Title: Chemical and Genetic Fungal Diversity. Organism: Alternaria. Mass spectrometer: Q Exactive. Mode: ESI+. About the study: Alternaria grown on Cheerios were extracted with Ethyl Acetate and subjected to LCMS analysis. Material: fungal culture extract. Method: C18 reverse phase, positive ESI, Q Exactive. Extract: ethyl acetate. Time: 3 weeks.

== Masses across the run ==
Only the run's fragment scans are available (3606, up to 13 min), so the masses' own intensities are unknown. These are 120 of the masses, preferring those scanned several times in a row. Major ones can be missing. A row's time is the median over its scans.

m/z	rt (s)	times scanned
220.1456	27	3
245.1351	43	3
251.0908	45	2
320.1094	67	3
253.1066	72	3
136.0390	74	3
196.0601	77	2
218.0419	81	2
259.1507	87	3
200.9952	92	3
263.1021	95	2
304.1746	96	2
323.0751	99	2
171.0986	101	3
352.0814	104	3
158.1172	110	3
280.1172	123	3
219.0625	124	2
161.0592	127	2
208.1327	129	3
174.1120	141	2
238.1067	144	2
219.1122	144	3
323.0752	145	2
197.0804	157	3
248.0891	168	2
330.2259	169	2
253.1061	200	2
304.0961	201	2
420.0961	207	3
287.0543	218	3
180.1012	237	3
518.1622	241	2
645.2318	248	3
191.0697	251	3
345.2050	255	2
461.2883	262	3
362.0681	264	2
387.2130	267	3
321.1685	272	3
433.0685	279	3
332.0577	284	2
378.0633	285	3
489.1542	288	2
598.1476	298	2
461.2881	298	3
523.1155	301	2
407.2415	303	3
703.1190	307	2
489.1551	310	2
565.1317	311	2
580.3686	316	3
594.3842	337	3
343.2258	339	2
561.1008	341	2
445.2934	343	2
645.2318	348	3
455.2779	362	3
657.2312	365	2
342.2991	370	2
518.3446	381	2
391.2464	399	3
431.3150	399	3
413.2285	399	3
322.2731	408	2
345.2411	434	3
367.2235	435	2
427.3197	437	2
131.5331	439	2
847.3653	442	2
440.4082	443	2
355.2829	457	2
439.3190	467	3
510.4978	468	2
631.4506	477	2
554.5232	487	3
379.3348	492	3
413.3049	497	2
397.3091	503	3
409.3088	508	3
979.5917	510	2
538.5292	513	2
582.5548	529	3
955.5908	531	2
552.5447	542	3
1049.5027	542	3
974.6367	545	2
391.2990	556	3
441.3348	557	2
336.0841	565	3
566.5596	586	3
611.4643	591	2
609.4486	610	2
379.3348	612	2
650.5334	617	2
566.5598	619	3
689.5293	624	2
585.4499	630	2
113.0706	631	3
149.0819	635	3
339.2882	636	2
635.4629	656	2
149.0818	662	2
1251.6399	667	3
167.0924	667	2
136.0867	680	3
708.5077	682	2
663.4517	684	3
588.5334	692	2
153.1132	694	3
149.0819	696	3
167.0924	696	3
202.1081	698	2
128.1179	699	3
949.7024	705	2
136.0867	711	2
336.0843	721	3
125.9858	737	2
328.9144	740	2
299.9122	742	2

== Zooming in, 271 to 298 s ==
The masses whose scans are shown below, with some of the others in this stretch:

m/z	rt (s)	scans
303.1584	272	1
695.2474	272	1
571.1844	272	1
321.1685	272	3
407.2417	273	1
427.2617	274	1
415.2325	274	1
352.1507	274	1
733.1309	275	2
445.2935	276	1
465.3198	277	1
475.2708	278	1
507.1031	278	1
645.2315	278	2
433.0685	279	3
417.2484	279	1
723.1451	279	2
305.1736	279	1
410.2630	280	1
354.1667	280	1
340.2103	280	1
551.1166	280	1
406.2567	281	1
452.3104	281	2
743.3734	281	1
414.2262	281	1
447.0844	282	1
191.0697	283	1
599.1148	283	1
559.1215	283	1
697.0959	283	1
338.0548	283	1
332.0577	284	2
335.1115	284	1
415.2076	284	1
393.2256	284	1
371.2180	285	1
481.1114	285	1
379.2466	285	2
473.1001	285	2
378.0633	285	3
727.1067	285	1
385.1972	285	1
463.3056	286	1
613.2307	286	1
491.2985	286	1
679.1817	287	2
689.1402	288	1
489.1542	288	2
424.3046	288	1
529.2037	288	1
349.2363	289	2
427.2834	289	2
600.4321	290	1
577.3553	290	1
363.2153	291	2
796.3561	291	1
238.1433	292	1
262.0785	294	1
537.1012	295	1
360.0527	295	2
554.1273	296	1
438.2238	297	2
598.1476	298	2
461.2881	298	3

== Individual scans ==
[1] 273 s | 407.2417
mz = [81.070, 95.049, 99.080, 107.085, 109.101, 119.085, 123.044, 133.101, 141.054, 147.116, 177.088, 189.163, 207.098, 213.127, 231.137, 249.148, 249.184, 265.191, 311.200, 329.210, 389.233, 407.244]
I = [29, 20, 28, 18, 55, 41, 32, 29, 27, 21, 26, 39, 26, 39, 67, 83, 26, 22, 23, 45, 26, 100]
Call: Ion C23H35O6+, likely [M+H]+ of C23H34O6; structure open. (p = 0.80).
Assigned peaks: 81.070 C6H9+; 95.049 C6H7O+; 99.080 C6H11O+; 107.085 C8H11+; 109.101 C8H13+; 119.085 C9H11+; 123.044 C7H7O2+; 133.101 C10H13+; 141.054 C7H9O3+; 147.116 C11H15+; 189.163 C14H21+; 213.127 C15H17O+ loss of C8H18O5; 231.137 C15H19O2+ loss of C8H16O4; 249.148 C15H21O3+ loss of C8H14O3; 249.184 C16H25O2+ loss of C7H10O4; 311.200 C21H27O2+; 329.210 C21H29O3+ loss of C2H6O3; 407.244 precursor

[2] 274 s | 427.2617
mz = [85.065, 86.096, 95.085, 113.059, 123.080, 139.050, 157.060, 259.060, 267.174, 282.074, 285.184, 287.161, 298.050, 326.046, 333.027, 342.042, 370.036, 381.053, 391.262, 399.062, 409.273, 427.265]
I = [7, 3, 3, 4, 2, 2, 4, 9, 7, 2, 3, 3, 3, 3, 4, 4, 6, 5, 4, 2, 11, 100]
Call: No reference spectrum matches. Formula: undetermined. By mass alone: 157.060 C6H9N2O3+, 139.050 C6H7N2O2+, 123.080 C8H11O+, 113.059 C6H9O2+, 95.085 C7H11+, 86.096 C5H12N+, 85.065 C5H9O+. Often a marker: 86.096 (leucine or isoleucine immonium); isomers are possible.

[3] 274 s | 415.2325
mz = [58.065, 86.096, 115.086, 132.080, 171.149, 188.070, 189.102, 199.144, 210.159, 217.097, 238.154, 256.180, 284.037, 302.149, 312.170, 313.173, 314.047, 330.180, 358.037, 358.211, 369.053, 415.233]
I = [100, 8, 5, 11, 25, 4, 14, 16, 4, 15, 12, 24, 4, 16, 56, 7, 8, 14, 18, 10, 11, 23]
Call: C22H30N4O4, [M+H]+: Tentoxin or an isomer (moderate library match). CC(C)CC1NC(=O)C(C)N(C)C(=O)CNC(=O)C(=Cc2ccccc2)N(C)C1=O.
Assigned peaks: 58.065 C3H8N+; 86.096 C5H12N+; 115.086 C5H11N2O+; 132.080 C9H10N+; 171.149 C9H19N2O+; 188.070 C11H10NO2+; 189.102 C11H13N2O+; 199.144 C10H19N2O2+; 210.159 C11H20N3O+; 217.097 C12H13N2O2+ loss of C10H18N2O2; 238.154 C12H20N3O2+ loss of C10H11NO2; 256.180 C16H22N3+ loss of C6H9NO4; 302.149 C16H20N3O3+ loss of C6H11NO; 312.170 C18H22N3O2+ loss of C4H9NO2; 330.180 C18H24N3O3+ loss of C4H7NO; 358.211 C20H28N3O3+ loss of C2H3NO; 415.233 precursor

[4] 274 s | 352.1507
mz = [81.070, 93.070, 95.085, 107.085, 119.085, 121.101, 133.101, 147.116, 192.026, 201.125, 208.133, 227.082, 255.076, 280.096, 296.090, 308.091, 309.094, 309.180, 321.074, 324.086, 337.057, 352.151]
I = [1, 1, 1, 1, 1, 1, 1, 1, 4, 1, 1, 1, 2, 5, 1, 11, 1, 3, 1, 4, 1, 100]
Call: Composition C19H23NNaO4+; not identified further. A better scan would help confirm this.

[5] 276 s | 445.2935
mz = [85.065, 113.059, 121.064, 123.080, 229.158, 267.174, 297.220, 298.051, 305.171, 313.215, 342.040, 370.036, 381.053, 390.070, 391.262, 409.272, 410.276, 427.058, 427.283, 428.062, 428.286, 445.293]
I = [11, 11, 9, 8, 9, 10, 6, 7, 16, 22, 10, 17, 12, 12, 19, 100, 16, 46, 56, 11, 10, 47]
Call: Ion C27H41O5+, likely [M+H]+ of C27H40O5; structure open. (p = 0.77).
Assigned peaks: 85.065 C5H9O+; 113.059 C6H9O2+; 121.064 C8H9O+; 123.080 C8H11O+; 229.158 C16H21O+; 267.174 C19H23O+ loss of C8H18O4; 297.220 C21H29O+ loss of C6H12O4; 313.215 C21H29O2+ loss of C6H12O3; 391.262 C27H35O2+ loss of 3 H2O; 409.272 C27H37O3+ loss of 2 H2O; 427.283 C27H39O4+ loss of H2O; 445.293 precursor

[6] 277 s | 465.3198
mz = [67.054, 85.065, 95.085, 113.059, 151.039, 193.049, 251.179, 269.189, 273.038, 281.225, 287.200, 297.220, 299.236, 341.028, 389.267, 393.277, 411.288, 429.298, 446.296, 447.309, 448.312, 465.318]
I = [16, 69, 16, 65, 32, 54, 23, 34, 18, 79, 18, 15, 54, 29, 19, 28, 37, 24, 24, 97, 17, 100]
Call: Composition C27H45O6+; not identified further. (p = 0.93).
Assigned peaks: 67.054 C5H7+; 85.065 C5H9O+; 95.085 C7H11+; 113.059 C6H9O2+; 151.039 C8H7O3+; 193.049 C10H9O4+; 251.179 C19H23+; 287.200 C19H27O2+ loss of C8H18O4; 299.236 C21H31O+ loss of C6H14O5; 389.267 C24H37O4+ loss of C3H8O2; 393.277 C27H37O2+; 411.288 C27H39O3+ loss of 3 H2O; 429.298 C27H41O4+ loss of 2 H2O; 447.309 C27H43O5+ loss of H2O; 465.318 precursor

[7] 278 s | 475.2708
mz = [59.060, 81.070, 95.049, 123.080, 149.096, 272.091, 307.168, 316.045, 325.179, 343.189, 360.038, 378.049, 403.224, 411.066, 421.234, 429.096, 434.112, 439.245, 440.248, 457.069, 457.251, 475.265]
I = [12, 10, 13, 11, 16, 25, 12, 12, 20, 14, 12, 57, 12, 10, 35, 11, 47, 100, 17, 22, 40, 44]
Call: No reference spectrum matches. Formula: undetermined. By mass alone: 149.096 C10H13O+, 123.080 C8H11O+, 95.049 C6H7O+, 81.070 C6H9+, 59.060 C2H7N2+.

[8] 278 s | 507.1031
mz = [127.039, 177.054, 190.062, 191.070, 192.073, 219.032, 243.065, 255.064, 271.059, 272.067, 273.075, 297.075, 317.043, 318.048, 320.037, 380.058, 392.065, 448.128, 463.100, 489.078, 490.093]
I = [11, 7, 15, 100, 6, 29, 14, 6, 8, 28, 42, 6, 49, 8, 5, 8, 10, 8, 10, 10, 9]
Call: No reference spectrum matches. Formula candidates: C26H23N2O5S2+, score 0.09. By mass alone: 127.039 C6H7O3+.

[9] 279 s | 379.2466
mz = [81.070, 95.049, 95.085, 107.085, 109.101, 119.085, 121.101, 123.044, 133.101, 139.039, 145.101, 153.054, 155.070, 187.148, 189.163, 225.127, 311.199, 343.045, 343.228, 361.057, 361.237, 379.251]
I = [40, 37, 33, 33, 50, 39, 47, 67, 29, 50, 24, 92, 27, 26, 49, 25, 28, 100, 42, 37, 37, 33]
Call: Ion C22H35O5+, likely [M+H]+ of C22H34O5; structure open. (p = 0.93).
Assigned peaks: 81.070 C6H9+; 95.049 C6H7O+; 95.085 C7H11+; 107.085 C8H11+; 109.101 C8H13+; 119.085 C9H11+; 121.101 C9H13+; 123.044 C7H7O2+; 133.101 C10H13+; 139.039 C7H7O3+; 145.101 C11H13+; 153.054 C8H9O3+; 155.070 C8H11O3+; 187.148 C14H19+ loss of C8H16O5; 189.163 C14H21+ loss of C8H14O5; 311.199 C21H27O2+; 361.237 C22H33O4+ loss of H2O; 379.251 precursor

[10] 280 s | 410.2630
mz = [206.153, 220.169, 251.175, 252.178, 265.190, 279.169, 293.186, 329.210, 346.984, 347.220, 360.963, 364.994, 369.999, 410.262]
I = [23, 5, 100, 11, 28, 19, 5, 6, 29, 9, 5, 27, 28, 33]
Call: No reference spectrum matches. Formula candidates: C21H36N3O5+, score 0.63. Top candidate: [M+H]+ of C21H35N3O5. Assuming C21H36N3O5+: fragment formulas: 293.186 C16H25N2O3+, 279.169 C15H23N2O3+, 265.190 C15H25N2O2+, 251.175 C14H23N2O2+, 220.169 C14H22NO+, 206.153 C13H20NO+.

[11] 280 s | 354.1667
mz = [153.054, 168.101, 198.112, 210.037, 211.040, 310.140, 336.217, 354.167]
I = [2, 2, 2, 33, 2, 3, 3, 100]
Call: Best ion formula, uncertain: C19H25NNaO4+. Another ion of the same compound would help confirm this.

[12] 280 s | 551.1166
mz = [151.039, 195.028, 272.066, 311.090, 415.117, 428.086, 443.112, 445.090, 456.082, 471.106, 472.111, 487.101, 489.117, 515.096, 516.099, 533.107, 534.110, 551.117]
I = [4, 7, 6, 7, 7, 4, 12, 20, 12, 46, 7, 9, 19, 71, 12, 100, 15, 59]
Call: Ion C28H23O12+, likely [M+H]+ of C28H22O12; structure open. (p = 0.91).
Assigned peaks: 151.039 C8H7O3+; 195.028 C9H7O5+; 311.090 C18H15O5+; 415.117 C25H19O6+ loss of C3H4O6; 443.112 C26H19O7+ loss of C2H4O5; 445.090 C25H17O8+ loss of C3H6O4; 456.082 C26H16O8+•; 471.106 C27H19O8+ loss of CH4O4; 487.101 C27H19O9+ loss of CH2O2 + H2O; 489.117 C27H21O9+ loss of CH2O3; 515.096 C28H19O10+ loss of 2 H2O; 533.107 C28H21O11+ loss of H2O; 551.117 precursor

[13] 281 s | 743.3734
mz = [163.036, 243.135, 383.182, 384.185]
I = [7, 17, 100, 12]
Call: Best ion formula, uncertain: C42H56NaO10+. (p = 0.87).
Assigned peaks: 163.036 C7H8NaO3+; 243.135 C14H20NaO2+; 383.182 C21H28NaO5+

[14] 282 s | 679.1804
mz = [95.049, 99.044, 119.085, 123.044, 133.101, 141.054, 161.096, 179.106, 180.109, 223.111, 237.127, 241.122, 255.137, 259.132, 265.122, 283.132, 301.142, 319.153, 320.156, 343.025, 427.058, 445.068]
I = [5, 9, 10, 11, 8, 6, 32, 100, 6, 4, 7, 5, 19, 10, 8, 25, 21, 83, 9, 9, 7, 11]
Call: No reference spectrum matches. Formula candidates: C26H35N2O19+, score 0.49. By mass alone: 141.054 C7H9O3+, 133.101 C10H13+, 123.044 C7H7O2+, 119.085 C9H11+, 99.044 C5H7O2+.

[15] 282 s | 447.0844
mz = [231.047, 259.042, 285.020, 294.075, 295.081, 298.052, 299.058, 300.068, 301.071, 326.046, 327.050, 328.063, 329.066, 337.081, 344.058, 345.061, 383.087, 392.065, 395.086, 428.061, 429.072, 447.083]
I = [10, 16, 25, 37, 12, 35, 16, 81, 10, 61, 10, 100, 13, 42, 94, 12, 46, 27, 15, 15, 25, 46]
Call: Ion C20H19N2O8S+, likely [M+H]+ of C20H18N2O8S; structure open. (p = 0.81).
Assigned peaks: 231.047 C13H11O2S+; 259.042 C14H11O3S+ loss of C6H8N2O5; 285.020 C15H9O4S+ loss of C5H10N2O4; 294.075 C17H12NO4+ loss of C3H7NO4S; 298.052 C16H12NO3S+ loss of C4H7NO5; 300.068 C16H14NO3S+ loss of C4H5NO5; 328.063 C17H14NO4S+ loss of C3H5NO4; 337.081 C18H13N2O5+ loss of C2H6O3S; 344.058 C17H14NO5S+ loss of C3H5NO3; 383.087 C19H15N2O7+ loss of CH4OS; 392.065 C17H16N2O7S+•; 395.086 C20H15N2O7+; 447.083 precursor

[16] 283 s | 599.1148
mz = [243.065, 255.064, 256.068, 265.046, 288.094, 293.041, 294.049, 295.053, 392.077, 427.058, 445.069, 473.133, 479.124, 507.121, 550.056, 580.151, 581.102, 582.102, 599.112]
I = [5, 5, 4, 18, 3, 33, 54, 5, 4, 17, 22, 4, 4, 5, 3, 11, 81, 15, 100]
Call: Ion C30H24NaO12+, likely [M+Na]+ of C30H24O12; structure open. A better scan would help confirm this. (p = 0.80).
Assigned peaks: 243.065 C14H11O4+; 255.064 C15H11O4+; 265.046 C14H10NaO4+; 293.041 C15H10NaO5+; 294.049 C15H11NaO5+•; 599.112 precursor

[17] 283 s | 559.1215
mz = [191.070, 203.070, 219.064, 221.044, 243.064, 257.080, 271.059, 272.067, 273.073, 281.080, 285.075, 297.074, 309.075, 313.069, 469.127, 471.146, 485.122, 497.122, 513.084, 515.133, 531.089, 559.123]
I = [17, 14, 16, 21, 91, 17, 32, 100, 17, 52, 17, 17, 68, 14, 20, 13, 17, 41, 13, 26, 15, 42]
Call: Ion C30H23O11+, likely [M+H]+ of C30H22O11; structure open. (p = 0.81).
Assigned peaks: 191.070 C11H11O3+; 203.070 C12H11O3+; 219.064 C12H11O4+; 221.044 C11H9O5+; 243.064 C14H11O4+; 257.080 C15H13O4+; 271.059 C15H11O5+; 272.067 C15H12O5+•; 281.080 C17H13O4+; 285.075 C16H13O5+; 297.074 C17H13O5+; 309.075 C18H13O5+; 469.127 C28H21O7+ loss of C2H2O4; 485.122 C28H21O8+ loss of C2H2O3; 497.122 C29H21O8+ loss of CH2O3; 515.133 C29H23O9+ loss of CO2; 559.123 precursor

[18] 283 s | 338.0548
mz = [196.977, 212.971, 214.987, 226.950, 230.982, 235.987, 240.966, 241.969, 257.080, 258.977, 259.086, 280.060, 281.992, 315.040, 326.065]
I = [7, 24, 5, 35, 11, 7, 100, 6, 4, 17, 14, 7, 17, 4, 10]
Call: Likely inorganic or metal-containing ion. (p = 0.80)

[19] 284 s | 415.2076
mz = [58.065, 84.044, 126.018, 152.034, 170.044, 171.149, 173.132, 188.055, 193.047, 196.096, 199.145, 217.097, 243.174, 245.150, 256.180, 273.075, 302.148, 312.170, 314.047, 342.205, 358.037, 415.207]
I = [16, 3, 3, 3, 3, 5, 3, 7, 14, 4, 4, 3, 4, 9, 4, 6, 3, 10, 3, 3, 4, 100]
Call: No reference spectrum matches. Formula: undetermined. By mass alone: 173.132 C13H17+, 171.149 C9H19N2O+, 170.044 C7H8NO4+, 126.018 C5H4NO3+, 84.044 C4H6NO+, 58.065 C3H8N+. Often a marker: 84.044 (glutamate or glutamine fragment); isomers are possible.

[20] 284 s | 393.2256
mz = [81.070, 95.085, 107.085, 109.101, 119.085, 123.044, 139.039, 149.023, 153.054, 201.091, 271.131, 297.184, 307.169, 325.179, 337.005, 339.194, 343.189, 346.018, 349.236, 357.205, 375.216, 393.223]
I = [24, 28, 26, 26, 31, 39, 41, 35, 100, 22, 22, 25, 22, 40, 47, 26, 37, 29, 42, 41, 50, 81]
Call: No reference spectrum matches. Formula: undetermined. Precursor loses H2O to 375.216, 2 H2O to 357.205, CO2 to 349.236, 3 H2O to 339.194. By mass alone: 153.054 C8H9O3+, 139.039 C7H7O3+, 123.044 C7H7O2+, 119.085 C9H11+, 109.101 C8H13+, 107.085 C8H11+, 95.085 C7H11+, 81.070 C6H9+.

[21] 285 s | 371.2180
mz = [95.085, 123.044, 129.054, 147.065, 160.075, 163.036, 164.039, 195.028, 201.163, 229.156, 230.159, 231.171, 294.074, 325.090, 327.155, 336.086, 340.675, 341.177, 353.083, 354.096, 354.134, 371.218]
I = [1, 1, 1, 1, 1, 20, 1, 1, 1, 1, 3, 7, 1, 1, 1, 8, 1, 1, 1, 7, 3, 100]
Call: Ion C21H32NaO4+, likely [M+Na]+ of C21H32O4; structure open. A better scan would help confirm this. (p = 0.88).
Assigned peaks: 95.085 C7H11+; 123.044 C7H7O2+; 129.054 C6H9O3+; 147.065 C6H11O4+; 163.036 C7H8NaO3+; 201.163 C15H21+ loss of C6H11NaO4; 229.156 C14H22NaO+ loss of C7H10O3; 231.171 C14H24NaO+ loss of C7H8O3; 327.155 C18H24NaO4+ loss of C3H8; 371.218 precursor

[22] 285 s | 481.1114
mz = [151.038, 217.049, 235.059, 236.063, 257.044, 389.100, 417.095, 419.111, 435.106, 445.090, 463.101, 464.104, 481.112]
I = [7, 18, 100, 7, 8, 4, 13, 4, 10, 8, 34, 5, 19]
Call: Best ion formula, uncertain: C25H21O10+. (p = 0.83).
Assigned peaks: 151.038 C8H7O3+; 217.049 C12H9O4+; 235.059 C12H11O5+; 257.044 C14H9O5+; 389.100 C23H17O6+ loss of C2H4O4; 417.095 C24H17O7+ loss of CH2O2 + H2O; 419.111 C24H19O7+ loss of CH2O3; 435.106 C24H19O8+ loss of CH2O2; 445.090 C25H17O8+ loss of 2 H2O; 463.101 C25H19O9+ loss of H2O; 481.112 precursor

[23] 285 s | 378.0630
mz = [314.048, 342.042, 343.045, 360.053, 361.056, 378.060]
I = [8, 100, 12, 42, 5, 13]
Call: Best ion formula, uncertain: C17H16NO7S+. (p = 0.58).
Assigned peaks: 314.048 C16H12NO4S+ loss of CH2O2 + H2O; 342.042 C17H12NO5S+ loss of 2 H2O; 360.053 C17H14NO6S+ loss of H2O; 378.060 precursor

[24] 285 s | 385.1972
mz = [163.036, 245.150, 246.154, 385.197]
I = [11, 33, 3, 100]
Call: Ion C21H30NaO5+, likely [M+Na]+ of C21H30O5; structure open. (p = 0.72).
Assigned peaks: 163.036 C7H8NaO3+; 245.150 C14H22NaO2+ loss of C7H8O3; 385.197 precursor
Possible structures for C21H30O5 [M+Na]+ (probability): 6% Talarolutin A, CC1CC(=O)C2=C(O1)OC1(C)CCC3C(C)(C)C(O)CC(=O)C3(C)C1C2; 4% CC1CC(=O)C2=C(O1)OC1(C)CCC3(O)C(C)(C)CCC(=O)C3(C)C1C2; 90% other

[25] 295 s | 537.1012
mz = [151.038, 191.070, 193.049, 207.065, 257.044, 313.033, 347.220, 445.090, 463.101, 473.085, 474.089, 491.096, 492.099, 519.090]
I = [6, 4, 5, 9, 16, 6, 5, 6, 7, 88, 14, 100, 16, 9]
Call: Ion C27H21O12+, likely [M+H]+ of C27H20O12; structure open. (p = 0.95).
Assigned peaks: 151.038 C8H7O3+; 191.070 C11H11O3+; 193.049 C10H9O4+; 207.065 C11H11O4+; 257.044 C14H9O5+; 313.033 C16H9O7+; 445.090 C25H17O8+ loss of C2H4O4; 463.101 C25H19O9+ loss of C2H2O3; 473.085 C26H17O9+ loss of CH2O2 + H2O; 491.096 C26H19O10+ loss of CH2O2; 519.090 C27H19O11+ loss of H2O

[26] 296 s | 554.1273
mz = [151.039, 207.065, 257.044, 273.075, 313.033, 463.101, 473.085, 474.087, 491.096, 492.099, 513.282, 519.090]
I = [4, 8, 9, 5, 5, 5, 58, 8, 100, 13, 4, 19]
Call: Comes out with scan 25, and together they fit one molecule, C27H20O12, as [M+H]+ there and [M+NH4]+ here. That would make the ion C27H24NO12+.
Assigned peaks: 151.039 C8H7O3+; 207.065 C11H11O4+; 257.044 C14H9O5+; 273.075 C15H13O5+; 313.033 C16H9O7+; 463.101 C25H19O9+ loss of C2H5NO3; 473.085 C26H17O9+; 491.096 C26H19O10+ loss of CH5NO2; 519.090 C27H19O11+ loss of H2O + NH3

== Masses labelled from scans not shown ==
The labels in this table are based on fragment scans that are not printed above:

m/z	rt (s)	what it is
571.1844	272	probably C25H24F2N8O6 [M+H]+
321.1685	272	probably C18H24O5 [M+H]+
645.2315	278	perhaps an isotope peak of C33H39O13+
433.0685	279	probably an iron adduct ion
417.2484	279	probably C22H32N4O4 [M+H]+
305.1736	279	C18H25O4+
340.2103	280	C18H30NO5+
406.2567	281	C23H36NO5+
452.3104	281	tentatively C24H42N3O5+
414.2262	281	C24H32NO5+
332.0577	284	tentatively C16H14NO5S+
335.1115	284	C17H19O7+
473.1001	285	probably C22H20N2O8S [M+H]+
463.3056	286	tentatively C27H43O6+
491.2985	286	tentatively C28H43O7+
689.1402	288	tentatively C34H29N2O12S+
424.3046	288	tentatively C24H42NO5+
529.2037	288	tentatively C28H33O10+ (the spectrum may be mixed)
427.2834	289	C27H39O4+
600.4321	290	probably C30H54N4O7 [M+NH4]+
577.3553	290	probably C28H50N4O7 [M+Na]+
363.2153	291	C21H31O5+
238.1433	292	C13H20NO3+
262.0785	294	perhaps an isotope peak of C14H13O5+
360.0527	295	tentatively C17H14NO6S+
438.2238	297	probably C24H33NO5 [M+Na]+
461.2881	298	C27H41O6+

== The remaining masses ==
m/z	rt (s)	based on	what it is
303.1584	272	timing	probably [M+H-H2O]+ of the molecule that gives 321.1685 (C18H24O5)
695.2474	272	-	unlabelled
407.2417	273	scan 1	probably C23H34O6 [M+H]+
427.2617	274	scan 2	unlabelled
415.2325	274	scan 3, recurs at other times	tentatively Tentoxin or an isomer, C22H30N4O4 [M+H]+ (perhaps background, or a peak's tail)
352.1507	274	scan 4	probably C19H23NNaO4+
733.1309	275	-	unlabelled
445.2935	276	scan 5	probably C27H40O5 [M+H]+
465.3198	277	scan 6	C27H45O6+
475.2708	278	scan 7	unlabelled
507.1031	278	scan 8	unlabelled
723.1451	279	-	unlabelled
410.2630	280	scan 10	unlabelled
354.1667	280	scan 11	tentatively C19H25NNaO4+
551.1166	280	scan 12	probably C28H22O12 [M+H]+
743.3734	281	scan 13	tentatively C42H56NaO10+
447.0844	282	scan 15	probably C20H18N2O8S [M+H]+
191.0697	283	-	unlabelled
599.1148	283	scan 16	probably C30H24O12 [M+Na]+
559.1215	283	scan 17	probably C30H22O11 [M+H]+
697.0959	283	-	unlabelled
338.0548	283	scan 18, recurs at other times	probably an inorganic or metal-containing ion (perhaps background, or a peak's tail)
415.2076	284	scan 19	unlabelled
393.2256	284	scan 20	unlabelled
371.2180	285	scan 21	probably C21H32O4 [M+Na]+
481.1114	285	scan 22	tentatively C25H21O10+
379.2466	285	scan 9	probably C22H34O5 [M+H]+
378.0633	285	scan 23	tentatively C17H16NO7S+
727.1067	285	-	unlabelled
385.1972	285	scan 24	probably C21H30O5 [M+Na]+
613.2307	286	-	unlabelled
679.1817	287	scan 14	unlabelled
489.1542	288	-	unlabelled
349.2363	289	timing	probably [M+H]+ of the molecule that gives 371.2180 (C21H32O4)
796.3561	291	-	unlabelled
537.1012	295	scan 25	probably C27H20O12 [M+H]+
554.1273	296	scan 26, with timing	probably [M+NH4]+ of the molecule that gives 537.1012 (C27H20O12)
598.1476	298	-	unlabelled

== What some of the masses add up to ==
- At 272 s, 2 masses probably come from one molecule, C18H24O5: 321.1685 [M+H]+ and 303.1584 [M+H-H2O]+.
- At 285 s, 2 masses probably come from one molecule, C21H32O4: 371.2180 [M+Na]+ and 349.2363 [M+H]+.
- At 295 s, 2 masses probably come from one molecule, C27H20O12: 537.1012 [M+H]+ and 554.1273 [M+NH4]+.